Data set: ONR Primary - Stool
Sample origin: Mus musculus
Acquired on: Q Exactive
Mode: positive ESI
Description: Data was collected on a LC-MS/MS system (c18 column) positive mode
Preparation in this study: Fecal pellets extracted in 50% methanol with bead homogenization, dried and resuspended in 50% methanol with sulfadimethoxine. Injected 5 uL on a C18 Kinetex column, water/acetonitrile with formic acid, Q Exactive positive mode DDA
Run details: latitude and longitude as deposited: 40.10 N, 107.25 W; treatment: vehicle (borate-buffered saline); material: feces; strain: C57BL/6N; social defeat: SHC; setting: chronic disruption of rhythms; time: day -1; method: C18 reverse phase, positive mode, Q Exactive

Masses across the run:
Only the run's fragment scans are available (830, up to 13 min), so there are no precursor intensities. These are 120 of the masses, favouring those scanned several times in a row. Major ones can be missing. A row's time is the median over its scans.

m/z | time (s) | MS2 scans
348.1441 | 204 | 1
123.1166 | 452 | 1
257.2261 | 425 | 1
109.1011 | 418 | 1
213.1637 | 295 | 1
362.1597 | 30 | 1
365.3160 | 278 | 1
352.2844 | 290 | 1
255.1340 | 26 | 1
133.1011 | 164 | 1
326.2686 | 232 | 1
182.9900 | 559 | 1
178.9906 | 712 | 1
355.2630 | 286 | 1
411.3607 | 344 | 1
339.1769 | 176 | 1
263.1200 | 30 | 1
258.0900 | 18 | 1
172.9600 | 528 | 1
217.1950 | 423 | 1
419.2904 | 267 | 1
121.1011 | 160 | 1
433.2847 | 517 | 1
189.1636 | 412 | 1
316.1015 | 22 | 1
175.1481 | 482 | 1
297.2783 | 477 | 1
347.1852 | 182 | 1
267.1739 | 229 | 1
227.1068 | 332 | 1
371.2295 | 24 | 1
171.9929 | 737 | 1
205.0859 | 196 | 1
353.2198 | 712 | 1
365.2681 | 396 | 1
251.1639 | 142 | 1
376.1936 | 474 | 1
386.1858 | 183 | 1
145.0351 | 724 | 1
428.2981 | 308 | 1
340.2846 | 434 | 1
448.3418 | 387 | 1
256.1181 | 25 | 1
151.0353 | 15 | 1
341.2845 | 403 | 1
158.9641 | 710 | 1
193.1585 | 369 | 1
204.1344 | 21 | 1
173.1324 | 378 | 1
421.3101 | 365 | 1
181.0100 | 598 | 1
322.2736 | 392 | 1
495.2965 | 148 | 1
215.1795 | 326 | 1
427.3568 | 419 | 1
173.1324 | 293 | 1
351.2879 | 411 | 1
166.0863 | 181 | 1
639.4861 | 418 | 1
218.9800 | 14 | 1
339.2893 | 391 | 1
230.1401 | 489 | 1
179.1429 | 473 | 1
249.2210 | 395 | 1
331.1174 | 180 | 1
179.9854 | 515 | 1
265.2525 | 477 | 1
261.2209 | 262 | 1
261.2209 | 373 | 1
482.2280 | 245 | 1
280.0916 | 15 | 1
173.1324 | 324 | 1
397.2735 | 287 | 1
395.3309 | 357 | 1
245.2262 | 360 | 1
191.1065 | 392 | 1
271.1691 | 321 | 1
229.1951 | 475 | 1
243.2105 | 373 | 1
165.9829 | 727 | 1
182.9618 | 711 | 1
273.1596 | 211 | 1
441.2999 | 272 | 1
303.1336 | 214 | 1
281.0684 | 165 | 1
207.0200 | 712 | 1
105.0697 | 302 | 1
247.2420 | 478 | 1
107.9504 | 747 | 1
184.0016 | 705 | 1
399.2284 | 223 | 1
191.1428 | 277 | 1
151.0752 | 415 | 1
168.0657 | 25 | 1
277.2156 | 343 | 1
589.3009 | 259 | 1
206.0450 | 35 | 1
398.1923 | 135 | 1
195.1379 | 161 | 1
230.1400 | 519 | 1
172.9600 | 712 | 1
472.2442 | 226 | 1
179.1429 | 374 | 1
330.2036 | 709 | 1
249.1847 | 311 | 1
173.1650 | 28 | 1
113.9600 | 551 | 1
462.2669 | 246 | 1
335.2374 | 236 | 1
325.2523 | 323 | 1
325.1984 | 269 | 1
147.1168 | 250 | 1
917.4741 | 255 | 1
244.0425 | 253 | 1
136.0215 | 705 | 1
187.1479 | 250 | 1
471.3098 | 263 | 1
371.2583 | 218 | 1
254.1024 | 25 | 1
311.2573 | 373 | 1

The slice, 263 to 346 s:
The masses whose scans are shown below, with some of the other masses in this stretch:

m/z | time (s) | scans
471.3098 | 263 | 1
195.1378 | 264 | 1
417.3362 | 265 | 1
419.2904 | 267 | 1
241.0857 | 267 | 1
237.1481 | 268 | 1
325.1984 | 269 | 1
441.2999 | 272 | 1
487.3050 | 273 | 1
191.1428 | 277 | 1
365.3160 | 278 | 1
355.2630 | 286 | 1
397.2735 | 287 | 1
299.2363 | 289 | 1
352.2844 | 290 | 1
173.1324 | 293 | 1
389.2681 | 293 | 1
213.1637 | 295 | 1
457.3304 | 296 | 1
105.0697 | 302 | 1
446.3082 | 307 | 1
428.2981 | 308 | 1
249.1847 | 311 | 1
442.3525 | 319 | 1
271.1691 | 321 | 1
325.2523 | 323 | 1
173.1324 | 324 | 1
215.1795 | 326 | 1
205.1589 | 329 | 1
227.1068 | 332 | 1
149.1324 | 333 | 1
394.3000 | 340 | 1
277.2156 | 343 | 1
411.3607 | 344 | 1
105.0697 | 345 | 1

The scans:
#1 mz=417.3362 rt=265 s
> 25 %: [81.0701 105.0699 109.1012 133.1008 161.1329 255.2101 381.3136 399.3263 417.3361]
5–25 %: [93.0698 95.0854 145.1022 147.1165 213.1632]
Fragments: 399.3263 C27H43O2+, 161.1329 C12H17+, 109.1012 C8H13+, 81.0701 C6H9+. The ion is C27H45O3+. Estimated probability 1.00.
Ranked candidates: 3alpha,7alpha,12alpha-trihydroxy-5beta-cholestan-26-al, CC(C=O)CCCC(C)C1CCC2C3C(O)CC4CC(O)CCC4(C)C3CC(O)C12C as [M+H-H2O]+: 6%; Secalciferol, C=C1CCC(O)CC1=CC=C1CCCC2(C)C1CCC2C(C)CCC(O)C(C)(C)O as [M+H]+: 5%; epoxy-7alpha-hydroxycholesterol, CC(CCC1OC1(C)C)C1CCC2C3C(O)C=C4CC(O)CCC4(C)C3CCC12C as [M+H]+: 4%; Calcitriol, C=C1C(=CC=C2CCCC3(C)C2CCC3C(C)CCCC(C)(C)O)CC(O)CC1O as [M+H]+: 3%; other: 82%

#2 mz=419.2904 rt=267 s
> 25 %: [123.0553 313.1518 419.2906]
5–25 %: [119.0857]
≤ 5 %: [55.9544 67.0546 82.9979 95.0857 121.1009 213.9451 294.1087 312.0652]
Fragment formulas: 123.0553 C6H7N2O+, 119.0857 C9H11+. Best ion formula, uncertain: C24H39N2O4+. Estimated probability 0.78.

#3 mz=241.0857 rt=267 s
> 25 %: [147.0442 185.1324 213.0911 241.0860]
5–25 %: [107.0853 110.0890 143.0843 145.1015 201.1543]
Precursor loses CO to 213.0911. The ion is C15H13O3+.

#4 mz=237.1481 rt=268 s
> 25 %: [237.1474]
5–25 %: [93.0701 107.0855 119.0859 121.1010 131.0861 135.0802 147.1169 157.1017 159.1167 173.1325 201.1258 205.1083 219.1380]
Ion C14H21O3+, likely [M+H]+ of C14H20O3; structure open. Estimated probability 0.78.

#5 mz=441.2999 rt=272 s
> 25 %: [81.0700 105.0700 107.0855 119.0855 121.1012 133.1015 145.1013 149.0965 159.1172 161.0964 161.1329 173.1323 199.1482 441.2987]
Assigned ions: 173.1323 C13H17+, 161.1329 C12H17+. Level 3: related to the [M+H-H2O]+ ion of Asiatic Acid, CC1CCC2(C(=O)O)CCC3(C)C(=CCC4C5(C)CC(O)C(O)C(C)(CO)C5CCC43C)C2C1C, with -C2H6 (-30.0470 Da). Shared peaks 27, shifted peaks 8. That gives C28H41O4+. The scaffold is a hypothesis.

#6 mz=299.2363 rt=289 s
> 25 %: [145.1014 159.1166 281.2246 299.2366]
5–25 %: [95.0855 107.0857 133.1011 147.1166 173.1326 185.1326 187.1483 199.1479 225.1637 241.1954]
The ion is C21H31O+. Estimated probability 1.00.

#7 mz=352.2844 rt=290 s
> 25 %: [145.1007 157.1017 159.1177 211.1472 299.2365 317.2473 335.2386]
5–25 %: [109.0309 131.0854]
Precursor loses H2O + NH3 to 317.2473. Assigned ions: 317.2473 C21H33O2+, 157.1017 C12H13+, 145.1007 C11H13+. Best ion formula, uncertain: C21H38NO3+. Estimated probability 0.72.
Ranked candidates for C21H34O3 [M+NH4]+: 5alpha-pregnan-3alpha,11beta-diol-20-one, CC(=O)C1CCC2C3CCC4CC(O)CCC4(C)C3C(O)CC12C: 16%; CC(=O)C1(O)CCC2C3CCC4CC(O)CCC4(C)C3CCC21C: 10%; CC(=O)C1CCC2C3CC(O)C4CC(O)CCC4(C)C3CCC12C: 8%; 11-Keto-pregnanediol, CC(O)C1CCC2C3CCC4CC(O)CCC4(C)C3C(=O)CC12C: 5%; other: 61%

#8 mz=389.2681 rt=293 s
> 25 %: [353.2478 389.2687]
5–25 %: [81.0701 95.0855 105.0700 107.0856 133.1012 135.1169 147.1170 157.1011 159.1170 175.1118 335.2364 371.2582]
Precursor loses H2O to 371.2582, 2 H2O to 353.2478, 3 H2O to 335.2364. Ion C24H37O4+, likely [M+H-2H2O]+ of C24H40O6; structure open. Estimated probability 0.80.
Ranked candidates: 3beta,7alpha,12alpha-Trihydroxychol-5-en-24-oic Acid, CC(CCC(=O)O)C1CCC2C3C(O)C=C4CC(O)CCC4(C)C3CC(O)C12C as [M+H-H2O]+: 11%; CC(CCC(=O)O)C1CCC2C3C(O)C(O)C4CC(O)CCC4(C)C3CC(O)C12C as [M+H-2H2O]+: 5%; CC(CCC(=O)O)C1CCC2C3C(=O)C(O)C4CC(O)CCC4(C)C3CCC12C as [M+H-H2O]+: 4%; other: 80%

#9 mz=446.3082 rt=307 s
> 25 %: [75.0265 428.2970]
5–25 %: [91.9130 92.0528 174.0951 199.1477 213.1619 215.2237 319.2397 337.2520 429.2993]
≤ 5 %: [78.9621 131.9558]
Precursor loses H2O to 428.2970. Peaks explained: 428.2970 C27H42NOS+, 337.2520 C24H33O+, 75.0265 C3H7S+. Best ion formula, uncertain: C27H44NO2S+. Estimated probability 0.51.
Ranked candidates for C27H45NO3S [M+H-H2O]+: CSCCNC(=O)CCC(C)C1CCC2C3C(=O)CC4CC(O)CCC4(C)C3CCC12C (in silico): 14%; other: 86%

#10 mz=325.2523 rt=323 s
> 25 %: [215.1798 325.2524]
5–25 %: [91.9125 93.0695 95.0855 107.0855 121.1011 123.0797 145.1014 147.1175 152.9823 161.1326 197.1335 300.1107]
Fragment formulas: 215.1798 C16H23+, 145.1014 C11H13+, 107.0855 C8H11+, 95.0855 C7H11+. Best ion formula, uncertain: C23H33O+. Estimated probability 0.88.
Ranked candidates: CC12CCC(O)CC1CCC1C2CCC23CC4CC4C(=O)C2CCC13 as [M+H-H2O]+: 7%; CC12CCCCC1=CCC1C2CCC2(C)C(c3ccoc3)CCC12 as [M+H]+: 4%; C#CC1(O)CCC2(C)C(CCC3C2CCC2(C)C(C(C)=O)CCC32)C1 as [M+H-H2O]+: 4%; CC(=O)OC(C)C1CCC2C3CCC4CC(=O)CCC4(C)C3CCC12C as [M+H-2H2O]+: 3%; other: 82%

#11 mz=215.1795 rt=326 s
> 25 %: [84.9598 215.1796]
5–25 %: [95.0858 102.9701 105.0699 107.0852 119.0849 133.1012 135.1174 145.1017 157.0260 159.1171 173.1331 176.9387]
Precursor loses C3H6 to 173.1331, C4H8 to 159.1171. Best ion formula, uncertain: C16H23+. Estimated probability 0.54.

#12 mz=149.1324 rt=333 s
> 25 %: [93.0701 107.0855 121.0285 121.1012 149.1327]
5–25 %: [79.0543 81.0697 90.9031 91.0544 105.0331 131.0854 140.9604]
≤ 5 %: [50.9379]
Precursor loses C2H4 to 121.1012, C3H6 to 107.0855, C4H8 to 93.0701, C5H8 to 81.0697. The ion is C11H17+. Estimated probability 1.00.

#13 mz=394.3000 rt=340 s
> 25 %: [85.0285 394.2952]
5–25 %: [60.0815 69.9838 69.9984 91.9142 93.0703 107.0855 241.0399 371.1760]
Fragments with one fitting formula: 107.0855 C8H11+, 93.0703 C7H9+, 85.0285 C4H5O2+. Commonly read as 85.0285 (the acylcarnitine marker), though other structures fit.

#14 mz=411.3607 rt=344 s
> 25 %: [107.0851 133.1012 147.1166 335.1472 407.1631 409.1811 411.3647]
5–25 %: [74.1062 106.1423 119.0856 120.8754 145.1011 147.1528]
Fragments with one fitting formula: 147.1166 C11H15+, 145.1011 C11H13+, 133.1012 C10H13+, 119.0856 C9H11+, 107.0851 C8H11+.

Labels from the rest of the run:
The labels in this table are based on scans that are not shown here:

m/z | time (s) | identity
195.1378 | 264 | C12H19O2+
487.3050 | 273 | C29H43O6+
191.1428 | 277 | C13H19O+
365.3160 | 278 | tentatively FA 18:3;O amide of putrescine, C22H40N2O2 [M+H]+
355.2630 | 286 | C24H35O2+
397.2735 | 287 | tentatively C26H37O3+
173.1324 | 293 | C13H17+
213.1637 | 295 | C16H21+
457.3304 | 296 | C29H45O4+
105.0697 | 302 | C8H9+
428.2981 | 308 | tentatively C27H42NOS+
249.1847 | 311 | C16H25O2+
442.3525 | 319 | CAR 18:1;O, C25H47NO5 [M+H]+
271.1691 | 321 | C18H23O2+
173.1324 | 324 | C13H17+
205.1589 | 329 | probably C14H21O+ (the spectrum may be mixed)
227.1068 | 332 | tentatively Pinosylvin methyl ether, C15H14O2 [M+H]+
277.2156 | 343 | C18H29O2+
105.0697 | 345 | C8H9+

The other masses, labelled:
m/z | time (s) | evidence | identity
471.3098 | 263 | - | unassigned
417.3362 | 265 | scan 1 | C27H45O3+
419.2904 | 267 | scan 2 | tentatively C24H39N2O4+
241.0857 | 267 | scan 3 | probably C15H13O3+
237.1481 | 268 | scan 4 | probably C14H20O3 [M+H]+
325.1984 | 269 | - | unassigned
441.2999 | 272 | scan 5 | C28H41O4+
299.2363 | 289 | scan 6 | C21H31O+
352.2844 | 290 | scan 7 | tentatively C21H38NO3+
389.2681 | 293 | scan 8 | probably C24H40O6 [M+H-2H2O]+
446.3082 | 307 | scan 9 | tentatively C27H44NO2S+
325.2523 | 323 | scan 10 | tentatively C23H33O+
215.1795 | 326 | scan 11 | tentatively C16H23+
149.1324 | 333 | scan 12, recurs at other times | C11H17+ (perhaps background, or a peak's tail)
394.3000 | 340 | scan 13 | unassigned
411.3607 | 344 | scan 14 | unassigned